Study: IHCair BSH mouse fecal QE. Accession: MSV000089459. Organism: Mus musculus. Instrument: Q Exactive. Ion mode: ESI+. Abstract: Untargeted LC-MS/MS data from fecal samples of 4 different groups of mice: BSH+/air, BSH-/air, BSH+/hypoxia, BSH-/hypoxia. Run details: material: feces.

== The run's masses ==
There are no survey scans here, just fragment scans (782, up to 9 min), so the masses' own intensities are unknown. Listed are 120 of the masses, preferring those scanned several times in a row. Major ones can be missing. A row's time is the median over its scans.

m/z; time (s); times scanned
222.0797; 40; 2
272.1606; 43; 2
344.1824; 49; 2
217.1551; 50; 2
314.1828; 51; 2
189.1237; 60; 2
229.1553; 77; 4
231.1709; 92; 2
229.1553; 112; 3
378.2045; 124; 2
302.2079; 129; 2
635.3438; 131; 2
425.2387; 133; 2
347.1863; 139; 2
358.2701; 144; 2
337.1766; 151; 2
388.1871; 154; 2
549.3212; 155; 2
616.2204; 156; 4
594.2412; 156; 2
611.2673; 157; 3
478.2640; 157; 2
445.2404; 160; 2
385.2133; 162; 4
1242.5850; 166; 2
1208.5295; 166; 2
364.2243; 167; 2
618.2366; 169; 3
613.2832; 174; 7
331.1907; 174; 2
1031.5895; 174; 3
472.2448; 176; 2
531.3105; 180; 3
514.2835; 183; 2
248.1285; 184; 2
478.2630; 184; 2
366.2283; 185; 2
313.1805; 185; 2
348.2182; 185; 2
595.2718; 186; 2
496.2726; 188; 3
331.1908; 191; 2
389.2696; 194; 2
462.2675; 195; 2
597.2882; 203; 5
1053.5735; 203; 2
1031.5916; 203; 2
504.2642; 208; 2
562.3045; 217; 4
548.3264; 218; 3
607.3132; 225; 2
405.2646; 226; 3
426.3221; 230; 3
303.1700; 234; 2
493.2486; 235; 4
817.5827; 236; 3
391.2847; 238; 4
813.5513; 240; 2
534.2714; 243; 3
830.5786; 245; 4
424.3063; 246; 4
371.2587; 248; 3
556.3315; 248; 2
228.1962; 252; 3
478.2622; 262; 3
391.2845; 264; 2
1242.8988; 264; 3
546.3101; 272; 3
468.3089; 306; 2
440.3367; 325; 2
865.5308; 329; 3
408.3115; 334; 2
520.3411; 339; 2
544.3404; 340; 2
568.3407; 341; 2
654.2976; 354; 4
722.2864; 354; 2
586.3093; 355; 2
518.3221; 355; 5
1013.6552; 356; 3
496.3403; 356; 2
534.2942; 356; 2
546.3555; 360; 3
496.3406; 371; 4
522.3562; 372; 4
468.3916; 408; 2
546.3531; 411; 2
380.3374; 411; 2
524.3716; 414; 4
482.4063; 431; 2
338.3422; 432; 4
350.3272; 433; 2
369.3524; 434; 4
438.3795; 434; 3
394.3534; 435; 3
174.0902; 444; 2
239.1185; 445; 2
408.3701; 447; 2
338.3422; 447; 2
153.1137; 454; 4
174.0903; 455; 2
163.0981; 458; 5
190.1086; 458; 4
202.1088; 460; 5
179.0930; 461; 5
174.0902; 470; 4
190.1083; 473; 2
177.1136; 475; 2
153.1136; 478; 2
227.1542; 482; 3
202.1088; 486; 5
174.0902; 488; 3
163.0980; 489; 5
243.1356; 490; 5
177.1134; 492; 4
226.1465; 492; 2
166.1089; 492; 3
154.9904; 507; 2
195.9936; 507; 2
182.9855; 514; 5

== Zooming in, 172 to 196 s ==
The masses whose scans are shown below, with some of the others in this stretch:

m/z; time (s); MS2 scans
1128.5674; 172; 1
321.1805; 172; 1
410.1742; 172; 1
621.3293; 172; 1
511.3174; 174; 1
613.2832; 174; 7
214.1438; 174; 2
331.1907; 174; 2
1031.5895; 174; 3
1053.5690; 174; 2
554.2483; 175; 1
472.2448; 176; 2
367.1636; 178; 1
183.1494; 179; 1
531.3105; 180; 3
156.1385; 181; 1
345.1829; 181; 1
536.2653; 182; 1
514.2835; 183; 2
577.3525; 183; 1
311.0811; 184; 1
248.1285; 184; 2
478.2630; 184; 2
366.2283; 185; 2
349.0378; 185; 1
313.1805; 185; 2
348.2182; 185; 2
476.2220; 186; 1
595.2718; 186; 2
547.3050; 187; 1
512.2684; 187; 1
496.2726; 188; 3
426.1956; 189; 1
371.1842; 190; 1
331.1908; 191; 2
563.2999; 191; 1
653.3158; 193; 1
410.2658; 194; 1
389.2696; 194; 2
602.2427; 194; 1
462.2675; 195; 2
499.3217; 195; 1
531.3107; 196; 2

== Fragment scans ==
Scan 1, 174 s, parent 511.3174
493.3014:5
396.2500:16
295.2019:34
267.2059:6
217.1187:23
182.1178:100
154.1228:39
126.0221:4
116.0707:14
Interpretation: Small ions: 154.1228 C9H16NO+, 116.0707 C5H10NO2+. Candidate ion formulas, none certain: C30H43N2O5+, score 0.29. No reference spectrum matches.

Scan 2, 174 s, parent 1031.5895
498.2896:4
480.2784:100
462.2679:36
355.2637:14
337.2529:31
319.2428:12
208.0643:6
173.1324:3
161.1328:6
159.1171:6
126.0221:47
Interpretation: Ion formula C52H91N2O14S2+; adduct and structure open. Likely class: Steroids and steroid derivatives.
Assigned peaks: 126.0221 C2H8NO3S+; 159.1171 C12H15+; 161.1328 C12H17+; 208.0643 C7H14NO4S+; 355.2637 C24H35O2+; 462.2679 C26H40NO4S+; 480.2784 C26H42NO5S+

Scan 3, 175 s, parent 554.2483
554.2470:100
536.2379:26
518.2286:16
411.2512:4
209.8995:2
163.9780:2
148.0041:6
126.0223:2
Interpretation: Precursor loses H2O to 536.2379, 2 H2O to 518.2286. No formula scored well. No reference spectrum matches.

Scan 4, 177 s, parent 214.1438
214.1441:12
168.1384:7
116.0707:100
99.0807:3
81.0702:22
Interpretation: Ion C11H20NO3+, likely [M+H]+ of C11H19NO3; structure open. Likely class: Carboxylic acids and derivatives.
Assigned peaks: 81.0702 C6H9+; 116.0707 C5H10NO2+ (loss of C6H10O); 168.1384 C10H18NO+ (loss of CH2O2); 214.1441 C11H20NO3+ precursor
Candidates for C11H19NO3 [M+H]+, with the chance of each: 1-(4-methylpentanoyl)pyrrolidine-2-carboxylic acid, CC(C)CCC(=O)N1CCCC1C(=O)O (in silico), p=0.10; 1-hexanoylpyrrolidine-2-carboxylic acid, CCCCCC(=O)N1CCCC1C(=O)O, p=0.04; not listed, p=0.86

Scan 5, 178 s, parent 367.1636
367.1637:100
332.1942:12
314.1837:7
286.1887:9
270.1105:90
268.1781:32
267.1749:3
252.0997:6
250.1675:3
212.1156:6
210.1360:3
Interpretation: Ion C19H24N2NaO4+, likely [M+Na]+ of C19H24N2O4; structure open. Likely class: Carboxylic acids and derivatives.
Assigned peaks: 252.0997 C14H15NNaO2+; 270.1105 C14H17NNaO3+ (loss of C5H7NO); 367.1637 C19H24N2NaO4+ precursor
Candidates for C19H24N2O4 [M+Na]+, with the chance of each: O=C(O)C1CCCN1C(=O)C1CCCN1C(=O)CCc1ccccc1 (in silico), p=0.21; not listed, p=0.79

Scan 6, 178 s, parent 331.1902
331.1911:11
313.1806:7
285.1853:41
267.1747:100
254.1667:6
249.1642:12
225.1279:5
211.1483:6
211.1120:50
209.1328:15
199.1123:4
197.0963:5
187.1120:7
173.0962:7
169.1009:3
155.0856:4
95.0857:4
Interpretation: Ion formula C20H27O4+; adduct and structure open. Likely class: Prenol lipids.
Assigned peaks: 95.0857 C7H11+; 173.0962 C12H13O+; 187.1120 C13H15O+; 197.0963 C14H13O+; 209.1328 C16H17+; 211.1120 C15H15O+; 211.1483 C16H19+; 225.1279 C16H17O+; 249.1642 C19H21+; 267.1747 C19H23O+ (loss of CH2O2 + H2O); 285.1853 C19H25O2+ (loss of CH2O2); 313.1806 C20H25O3+ (loss of H2O); 331.1911 C20H27O4+ precursor

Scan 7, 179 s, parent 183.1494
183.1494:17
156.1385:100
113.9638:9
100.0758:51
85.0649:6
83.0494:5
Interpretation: Ion formula C10H19N2O+; adduct and structure open.
Assigned peaks: 83.0494 C5H7O+; 85.0649 C5H9O+ (loss of C5H10N2); 100.0758 C5H10NO+ (loss of C5H9N); 156.1385 C9H18NO+ (loss of HCN); 183.1494 C10H19N2O+ precursor

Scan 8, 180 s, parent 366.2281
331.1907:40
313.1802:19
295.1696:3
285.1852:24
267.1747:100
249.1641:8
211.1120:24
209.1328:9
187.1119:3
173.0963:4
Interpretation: Ion C20H32NO5+, likely [M+NH4]+ of C20H28O5; structure open. Likely class: Prenol lipids.
Assigned peaks: 173.0963 C12H13O+; 249.1641 C19H21+; 267.1747 C19H23O+; 285.1852 C19H25O2+; 313.1802 C20H25O3+ (loss of 2 H2O + NH3); 331.1907 C20H27O4+ (loss of H2O + NH3)

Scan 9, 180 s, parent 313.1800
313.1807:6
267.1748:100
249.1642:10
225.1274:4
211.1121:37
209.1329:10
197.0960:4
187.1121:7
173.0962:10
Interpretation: Elutes with scan 8, and together they fit one molecule, C20H28O5, as [M+NH4]+ there and [M+H-2H2O]+ here. That would make the ion C20H25O3+.
Assigned peaks: 173.0962 C12H13O+; 187.1121 C13H15O+; 209.1329 C16H17+; 211.1121 C15H15O+; 225.1274 C16H17O+ (loss of C4H8O2); 249.1642 C19H21+ (loss of CH2O2 + H2O); 267.1748 C19H23O+ (loss of CH2O2); 313.1807 C20H25O3+ precursor

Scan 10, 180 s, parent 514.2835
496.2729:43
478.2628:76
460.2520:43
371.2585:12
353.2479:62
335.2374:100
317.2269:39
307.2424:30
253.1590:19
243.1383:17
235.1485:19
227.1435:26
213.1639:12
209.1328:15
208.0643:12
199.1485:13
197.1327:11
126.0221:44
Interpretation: Ion formula C26H44NO7S+; adduct and structure open. Likely class: Steroids and steroid derivatives.
Assigned peaks: 126.0221 C2H8NO3S+; 197.1327 C15H17+; 199.1485 C15H19+; 208.0643 C7H14NO4S+; 209.1328 C16H17+; 213.1639 C16H21+; 227.1435 C16H19O+; 235.1485 C18H19+; 243.1383 C16H19O2+; 253.1590 C18H21O+; 307.2424 C23H31+; 317.2269 C24H29+; 335.2374 C24H31O+; 353.2479 C24H33O2+; 371.2585 C24H35O3+; 460.2520 C26H38NO4S+ (loss of 3 H2O); 478.2628 C26H40NO5S+ (loss of 2 H2O); 496.2729 C26H42NO6S+ (loss of H2O)

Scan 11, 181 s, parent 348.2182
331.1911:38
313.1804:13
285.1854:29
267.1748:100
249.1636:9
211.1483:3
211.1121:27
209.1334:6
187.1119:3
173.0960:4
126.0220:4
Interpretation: Ion C20H30NO4+, likely [M+NH4]+ of C20H26O4; structure open.
Assigned peaks: 249.1636 C19H21+; 267.1748 C19H23O+; 285.1854 C19H25O2+ (loss of CH5NO2); 313.1804 C20H25O3+ (loss of H2O + NH3); 331.1911 C20H27O4+ (loss of NH3)
Candidates for C20H26O4 [M+NH4]+, with the chance of each: C=C(CO)c1ccc2c(c1)C(O)CC1C(C)(C(=O)O)CCCC21C, p=0.07; 15-Hydroxy-7-oxodehydroabietic acid, CC(C)(O)c1ccc2c(c1)C(=O)CC1C(C)(C(=O)O)CCCC21C, p=0.03; not listed, p=0.90

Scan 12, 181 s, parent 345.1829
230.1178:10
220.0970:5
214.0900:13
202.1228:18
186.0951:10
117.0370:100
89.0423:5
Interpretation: Comes out with scan 5, and together they fit one molecule, C19H24N2O4, as [M+Na]+ there and [M+H]+ here. That would make the ion C19H25N2O4+.

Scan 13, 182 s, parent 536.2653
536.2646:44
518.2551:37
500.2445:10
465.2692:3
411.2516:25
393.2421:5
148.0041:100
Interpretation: [M+Na]+ of C26H43NO7S; a weak lead is CC(CCC(=O)NCCS(=O)(=O)O)C1CCC2C3C(O)CC4CC(O)CCC4(C)C3CC(=O)C12C or something close to it. Likely class: Steroids and steroid derivatives.
Assigned peaks: 411.2516 C24H36NaO4+; 518.2551 C26H41NNaO6S+ (loss of H2O); 536.2646 C26H43NNaO7S+ precursor

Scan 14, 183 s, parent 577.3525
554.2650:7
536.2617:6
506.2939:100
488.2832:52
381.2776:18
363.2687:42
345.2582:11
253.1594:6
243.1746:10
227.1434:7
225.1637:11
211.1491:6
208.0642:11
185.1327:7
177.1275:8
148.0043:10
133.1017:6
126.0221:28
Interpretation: Ion C28H53N2O8S+, likely [M+NH4]+ of C28H49NO8S; structure open.
Assigned peaks: 126.0221 C2H8NO3S+; 133.1017 C10H13+; 177.1275 C12H17O+; 185.1327 C14H17+; 208.0642 C7H14NO4S+; 211.1491 C16H19+; 225.1637 C17H21+; 227.1434 C16H19O+; 243.1746 C17H23O+; 345.2582 C18H37N2O2S+; 488.2832 C28H42NO4S+; 506.2939 C28H44NO5S+

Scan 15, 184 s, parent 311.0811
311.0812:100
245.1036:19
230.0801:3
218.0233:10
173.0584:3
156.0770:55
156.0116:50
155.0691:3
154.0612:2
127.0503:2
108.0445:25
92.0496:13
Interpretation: Sulfadimethoxine, C12H14N4O4S, [M+H]+, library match (level 2). SMILES COc1cc(NS(=O)(=O)c2ccc(N)cc2)nc(OC)n1.
Assigned peaks: 92.0496 C6H6N+ (piece *c1ccc(N)cc1); 108.0445 C6H6NO+; 127.0503 C5H7N2O2+; 154.0612 C6H8N3O2+ (piece *Nc1cc(OC)nc(OC)n1); 156.0116 C6H6NO2S+ (piece *S(=O)(=O)c1ccc(N)cc1); 156.0770 C6H10N3O2+ (piece *Nc1cc(OC)nc(OC)n1); 218.0233 C6H8N3O4S+ (piece *S(=O)(=O)Nc1cc(OC)nc(OC)n1); 245.1036 C12H13N4O2+ (loss of H2O2S); 311.0812 C12H15N4O4S+ precursor

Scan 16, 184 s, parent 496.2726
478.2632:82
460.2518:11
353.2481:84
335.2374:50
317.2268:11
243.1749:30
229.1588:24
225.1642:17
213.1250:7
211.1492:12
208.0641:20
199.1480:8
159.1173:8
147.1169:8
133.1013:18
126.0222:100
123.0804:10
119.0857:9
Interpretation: Ion formula C26H42NO6S+; adduct and structure open. Likely class: Steroids and steroid derivatives.
Assigned peaks: 119.0857 C9H11+; 123.0804 C8H11O+; 126.0222 C2H8NO3S+; 133.1013 C10H13+; 147.1169 C11H15+; 159.1173 C12H15+; 199.1480 C15H19+; 208.0641 C7H14NO4S+; 211.1492 C16H19+; 225.1642 C17H21+; 229.1588 C16H21O+; 243.1749 C17H23O+; 317.2268 C24H29+; 335.2374 C24H31O+; 353.2481 C24H33O2+; 460.2518 C26H38NO4S+ (loss of 2 H2O); 478.2632 C26H40NO5S+ (loss of H2O)

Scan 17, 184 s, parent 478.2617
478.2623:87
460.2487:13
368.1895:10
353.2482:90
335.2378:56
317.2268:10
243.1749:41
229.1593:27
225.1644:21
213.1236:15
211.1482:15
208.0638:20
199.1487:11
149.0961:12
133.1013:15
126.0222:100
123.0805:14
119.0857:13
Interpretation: Ion C26H40NO5S+, likely [M+H-2H2O]+ of C26H43NO7S; structure open.
Assigned peaks: 119.0857 C9H11+; 123.0805 C8H11O+; 126.0222 C2H8NO3S+; 133.1013 C10H13+; 149.0961 C10H13O+; 199.1487 C15H19+; 208.0638 C7H14NO4S+; 211.1482 C16H19+; 225.1644 C17H21+; 229.1593 C16H21O+; 243.1749 C17H23O+; 317.2268 C24H29+; 335.2378 C24H31O+; 353.2482 C24H33O2+; 368.1895 C19H30NO4S+; 478.2623 C26H40NO5S+ precursor
Candidates, with the chance of each: CC(CCC(=O)NCCS(=O)(=O)O)C1CCC2C3C=CC4CC(=O)CCC4(C)C3CC(O)C12C as [M+H-H2O]+ (in silico), p=0.07; CC(CCC(=O)NCCS(=O)(=O)O)C1CCC2=C3CCC4CC(=O)CCC4(C)C3C=CC21C as [M+H]+ (in silico), p=0.04; not listed, p=0.89

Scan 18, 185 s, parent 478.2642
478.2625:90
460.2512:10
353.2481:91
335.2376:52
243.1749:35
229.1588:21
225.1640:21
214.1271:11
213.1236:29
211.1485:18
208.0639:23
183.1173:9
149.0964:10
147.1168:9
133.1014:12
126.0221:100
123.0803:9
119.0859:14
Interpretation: Ion formula C26H40NO5S+; adduct and structure open. Likely class: Steroids and steroid derivatives.
Assigned peaks: 119.0859 C9H11+; 123.0803 C8H11O+; 126.0221 C2H8NO3S+; 133.1014 C10H13+; 147.1168 C11H15+; 149.0964 C10H13O+; 183.1173 C14H15+; 208.0639 C7H14NO4S+; 211.1485 C16H19+; 225.1640 C17H21+; 229.1588 C16H21O+; 243.1749 C17H23O+; 335.2376 C24H31O+; 353.2481 C24H33O2+; 460.2512 C26H38NO4S+ (loss of H2O); 478.2625 C26H40NO5S+ precursor

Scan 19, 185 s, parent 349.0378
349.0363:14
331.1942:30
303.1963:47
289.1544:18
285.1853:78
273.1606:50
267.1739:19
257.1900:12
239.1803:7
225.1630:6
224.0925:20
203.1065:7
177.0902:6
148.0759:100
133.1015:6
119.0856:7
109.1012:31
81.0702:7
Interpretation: Elutes with scan 15, and together they fit one molecule, C12H14N4O4S, as [M+H]+ there and [M+K]+ here. That would make the ion C12H14KN4O4S+.

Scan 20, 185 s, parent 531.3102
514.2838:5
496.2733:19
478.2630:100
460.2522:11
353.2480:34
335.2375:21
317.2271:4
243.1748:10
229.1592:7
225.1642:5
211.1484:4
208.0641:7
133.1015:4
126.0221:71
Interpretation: Appears at about the same time as scan 13, and together they fit one molecule, C26H43NO7S, as [M+Na]+ there and [M+NH4]+ here. The ion is then C26H47N2O7S+.
Assigned peaks: 126.0221 C2H8NO3S+; 133.1015 C10H13+; 211.1484 C16H19+; 225.1642 C17H21+; 229.1592 C16H21O+; 460.2522 C26H38NO4S+; 478.2630 C26H40NO5S+ (loss of 2 H2O + NH3); 496.2733 C26H42NO6S+ (loss of H2O + NH3); 514.2838 C26H44NO7S+ (loss of NH3)

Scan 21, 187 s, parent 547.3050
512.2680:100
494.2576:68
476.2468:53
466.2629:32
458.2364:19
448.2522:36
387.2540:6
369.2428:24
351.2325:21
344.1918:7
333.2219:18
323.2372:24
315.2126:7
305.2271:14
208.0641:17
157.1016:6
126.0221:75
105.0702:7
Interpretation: Ion formula probably C26H47N2O8S+.
Assigned peaks: 105.0702 C8H9+; 126.0221 C2H8NO3S+; 157.1016 C12H13+; 208.0641 C7H14NO4S+; 387.2540 C24H35O4+; 448.2522 C25H38NO4S+; 458.2364 C26H36NO4S+; 466.2629 C25H40NO5S+; 476.2468 C26H38NO5S+; 494.2576 C26H40NO6S+ (loss of 2 H2O + NH3); 512.2680 C26H42NO7S+ (loss of H2O + NH3)

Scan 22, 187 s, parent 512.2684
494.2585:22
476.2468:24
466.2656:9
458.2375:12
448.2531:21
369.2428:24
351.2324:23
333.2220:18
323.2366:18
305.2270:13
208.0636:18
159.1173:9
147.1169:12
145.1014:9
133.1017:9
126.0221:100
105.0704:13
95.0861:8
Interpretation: Ion formula C26H42NO7S+; adduct and structure open.
Assigned peaks: 95.0861 C7H11+; 105.0704 C8H9+; 126.0221 C2H8NO3S+; 133.1017 C10H13+; 145.1014 C11H13+; 147.1169 C11H15+; 159.1173 C12H15+; 208.0636 C7H14NO4S+; 305.2270 C23H29+; 323.2366 C23H31O+; 333.2220 C24H29O+; 351.2324 C24H31O2+; 369.2428 C24H33O3+; 448.2531 C25H38NO4S+ (loss of CH2O2 + H2O); 458.2375 C26H36NO4S+ (loss of 3 H2O); 476.2468 C26H38NO5S+ (loss of 2 H2O); 494.2585 C26H40NO6S+ (loss of H2O)

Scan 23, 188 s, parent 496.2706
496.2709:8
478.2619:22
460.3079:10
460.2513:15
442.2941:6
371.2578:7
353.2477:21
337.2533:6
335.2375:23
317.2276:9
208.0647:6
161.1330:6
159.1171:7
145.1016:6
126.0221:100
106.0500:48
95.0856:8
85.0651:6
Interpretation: Appears at about the same time as scan 17, and together they fit one molecule, C26H43NO7S, as [M+H-2H2O]+ there and [M+H-H2O]+ here. So this ion is probably C26H42NO6S+.
Assigned peaks: 85.0651 C5H9O+; 95.0856 C7H11+; 126.0221 C2H8NO3S+; 145.1016 C11H13+; 159.1171 C12H15+; 161.1330 C12H17+; 208.0647 C7H14NO4S+; 317.2276 C24H29+; 335.2375 C24H31O+; 337.2533 C24H33O+; 353.2477 C24H33O2+; 460.2513 C26H38NO4S+ (loss of 2 H2O); 478.2619 C26H40NO5S+ (loss of H2O); 496.2709 C26H42NO6S+ precursor

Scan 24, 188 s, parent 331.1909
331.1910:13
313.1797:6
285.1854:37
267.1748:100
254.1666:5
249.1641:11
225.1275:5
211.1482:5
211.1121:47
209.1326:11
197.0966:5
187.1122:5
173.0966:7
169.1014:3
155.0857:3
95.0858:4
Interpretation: Ion formula C20H27O4+; adduct and structure open. Likely class: Prenol lipids.
Assigned peaks: 95.0858 C7H11+; 173.0966 C12H13O+; 187.1122 C13H15O+; 197.0966 C14H13O+; 209.1326 C16H17+; 211.1121 C15H15O+; 211.1482 C16H19+; 225.1275 C16H17O+; 249.1641 C19H21+; 267.1748 C19H23O+ (loss of CH2O2 + H2O); 285.1854 C19H25O2+ (loss of CH2O2); 313.1797 C20H25O3+ (loss of H2O); 331.1910 C20H27O4+ precursor

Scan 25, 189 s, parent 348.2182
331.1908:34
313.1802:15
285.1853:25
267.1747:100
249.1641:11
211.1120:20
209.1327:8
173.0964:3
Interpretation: Ion C20H30NO4+, likely [M+NH4]+ of C20H26O4; structure open.
Assigned peaks: 249.1641 C19H21+; 267.1747 C19H23O+; 285.1853 C19H25O2+ (loss of CH5NO2); 313.1802 C20H25O3+ (loss of H2O + NH3); 331.1908 C20H27O4+ (loss of NH3)
Candidates for C20H26O4 [M+NH4]+, with the chance of each: C=C(CO)c1ccc2c(c1)C(O)CC1C(C)(C(=O)O)CCCC21C, p=0.07; 15-Hydroxy-7-oxodehydroabietic acid, CC(C)(O)c1ccc2c(c1)C(=O)CC1C(C)(C(=O)O)CCCC21C, p=0.03; not listed, p=0.90

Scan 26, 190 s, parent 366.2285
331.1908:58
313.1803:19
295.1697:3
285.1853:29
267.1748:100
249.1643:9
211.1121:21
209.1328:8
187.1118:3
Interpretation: Ion C20H32NO5+, likely [M+NH4]+ of C20H28O5; structure open. Likely class: Prenol lipids.
Assigned peaks: 249.1643 C19H21+; 267.1748 C19H23O+; 285.1853 C19H25O2+; 313.1803 C20H25O3+ (loss of 2 H2O + NH3); 331.1908 C20H27O4+ (loss of H2O + NH3)

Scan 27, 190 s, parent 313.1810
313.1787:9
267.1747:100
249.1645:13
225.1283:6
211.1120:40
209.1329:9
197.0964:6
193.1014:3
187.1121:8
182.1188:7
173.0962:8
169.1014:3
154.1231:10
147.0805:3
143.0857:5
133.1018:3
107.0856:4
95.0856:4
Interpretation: Elutes with scan 8, and the two masses fit one molecule, C20H28O5, as [M+NH4]+ there and [M+H-2H2O]+ here. So this ion is probably C20H25O3+.
Assigned peaks: 95.0856 C7H11+; 143.0857 C11H11+; 173.0962 C12H13O+; 187.1121 C13H15O+; 197.0964 C14H13O+; 209.1329 C16H17+; 211.1120 C15H15O+; 225.1283 C16H17O+ (loss of C4H8O2); 249.1645 C19H21+ (loss of CH2O2 + H2O); 267.1747 C19H23O+ (loss of CH2O2); 313.1787 C20H25O3+ precursor

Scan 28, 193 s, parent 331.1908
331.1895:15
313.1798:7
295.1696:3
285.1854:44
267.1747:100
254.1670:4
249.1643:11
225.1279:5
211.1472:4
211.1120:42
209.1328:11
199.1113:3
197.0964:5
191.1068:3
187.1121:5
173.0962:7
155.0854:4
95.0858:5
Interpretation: Ion formula C20H27O4+; adduct and structure open. Likely class: Prenol lipids.
Assigned peaks: 95.0858 C7H11+; 173.0962 C12H13O+; 187.1121 C13H15O+; 197.0964 C14H13O+; 209.1328 C16H17+; 211.1120 C15H15O+; 225.1279 C16H17O+; 249.1643 C19H21+; 267.1747 C19H23O+ (loss of CH2O2 + H2O); 285.1854 C19H25O2+ (loss of CH2O2); 313.1798 C20H25O3+ (loss of H2O); 331.1895 C20H27O4+ precursor

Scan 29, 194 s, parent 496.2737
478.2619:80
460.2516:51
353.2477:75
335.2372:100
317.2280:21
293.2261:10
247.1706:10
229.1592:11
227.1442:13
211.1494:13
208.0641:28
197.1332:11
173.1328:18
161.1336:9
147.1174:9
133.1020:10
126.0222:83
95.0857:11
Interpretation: Comes out with scan 17, and the two masses fit one molecule, C26H43NO7S, as [M+H-2H2O]+ there and [M+H-H2O]+ here. So this ion is probably C26H42NO6S+.
Assigned peaks: 95.0857 C7H11+; 126.0222 C2H8NO3S+; 133.1020 C10H13+; 147.1174 C11H15+; 161.1336 C12H17+; 173.1328 C13H17+; 197.1332 C15H17+; 208.0641 C7H14NO4S+; 211.1494 C16H19+; 227.1442 C16H19O+; 229.1592 C16H21O+; 247.1706 C16H23O2+; 293.2261 C22H29+; 317.2280 C24H29+; 335.2372 C24H31O+; 353.2477 C24H33O2+; 460.2516 C26H38NO4S+ (loss of 2 H2O); 478.2619 C26H40NO5S+ (loss of H2O)

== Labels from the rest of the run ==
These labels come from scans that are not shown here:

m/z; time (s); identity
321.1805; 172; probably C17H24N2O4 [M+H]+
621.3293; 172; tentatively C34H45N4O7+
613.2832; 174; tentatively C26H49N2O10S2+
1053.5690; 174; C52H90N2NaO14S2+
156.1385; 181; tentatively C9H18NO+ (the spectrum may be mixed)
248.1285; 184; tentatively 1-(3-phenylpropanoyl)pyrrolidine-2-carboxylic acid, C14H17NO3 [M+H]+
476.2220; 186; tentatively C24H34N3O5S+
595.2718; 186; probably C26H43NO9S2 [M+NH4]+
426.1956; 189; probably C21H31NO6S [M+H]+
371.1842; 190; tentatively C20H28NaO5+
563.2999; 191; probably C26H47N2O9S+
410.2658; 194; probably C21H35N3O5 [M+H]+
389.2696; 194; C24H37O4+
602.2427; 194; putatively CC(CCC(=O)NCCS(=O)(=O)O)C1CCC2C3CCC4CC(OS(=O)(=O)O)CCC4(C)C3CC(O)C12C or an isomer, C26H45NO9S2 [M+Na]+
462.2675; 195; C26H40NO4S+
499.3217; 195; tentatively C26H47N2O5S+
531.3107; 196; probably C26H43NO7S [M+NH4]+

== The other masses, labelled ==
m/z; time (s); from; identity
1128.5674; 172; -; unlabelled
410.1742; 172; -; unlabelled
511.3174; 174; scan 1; unlabelled
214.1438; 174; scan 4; probably C11H19NO3 [M+H]+
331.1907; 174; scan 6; C20H27O4+
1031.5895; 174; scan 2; C52H91N2O14S2+
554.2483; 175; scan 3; unlabelled
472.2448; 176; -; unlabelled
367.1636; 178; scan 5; probably C19H24N2O4 [M+Na]+
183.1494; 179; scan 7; C10H19N2O+
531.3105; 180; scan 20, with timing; probably [M+NH4]+ of the molecule that gives 536.2653 (C26H43NO7S)
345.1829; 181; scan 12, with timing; probably [M+H]+ of the molecule that gives 367.1636 (C19H24N2O4)
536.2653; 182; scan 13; tentatively CC(CCC(=O)NCCS(=O)(=O)O)C1CCC2C3C(O)CC4CC(O)CCC4(C)C3CC(=O)C12C or an isomer, C26H43NO7S [M+Na]+
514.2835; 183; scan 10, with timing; probably [M+H]+ of the molecule that gives 536.2653 (C26H43NO7S)
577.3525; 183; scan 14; probably C28H49NO8S [M+NH4]+
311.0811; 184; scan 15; putatively Sulfadimethoxine, C12H14N4O4S [M+H]+, often an added standard
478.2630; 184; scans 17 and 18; probably C26H43NO7S [M+H-2H2O]+
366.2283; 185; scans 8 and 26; probably C20H28O5 [M+NH4]+
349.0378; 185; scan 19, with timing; probably [M+K]+ of the molecule that gives 311.0811 (putatively Sulfadimethoxine), often an added standard
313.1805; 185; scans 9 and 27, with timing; probably [M+H-2H2O]+ of the molecule that gives 366.2283 (C20H28O5)
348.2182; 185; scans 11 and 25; probably C20H26O4 [M+NH4]+
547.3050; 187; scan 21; tentatively C26H47N2O8S+
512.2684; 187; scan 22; C26H42NO7S+
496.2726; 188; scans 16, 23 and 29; C26H42NO6S+
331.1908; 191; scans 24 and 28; C20H27O4+
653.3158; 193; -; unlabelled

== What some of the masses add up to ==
- At 178 s, 2 masses probably come from one molecule, C19H24N2O4: 367.1636 [M+Na]+ and 345.1829 [M+H]+.
- At 182 s, 3 masses probably come from one molecule, tentatively CC(CCC(=O)NCCS(=O)(=O)O)C1CCC2C3C(O)CC4CC(O)CCC4(C)C3CC(=O)C12C or an isomer (C26H43NO7S): 536.2653 [M+Na]+, 514.2835 [M+H]+ and 531.3105 [M+NH4]+.
- At 184 s, 2 masses probably come from one molecule, putatively Sulfadimethoxine (C12H14N4O4S), often an added standard: 311.0811 [M+H]+ and 349.0378 [M+K]+.
- At 185 s, 2 masses probably come from one molecule, C20H28O5: 366.2283 [M+NH4]+ and 313.1805 [M+H-2H2O]+.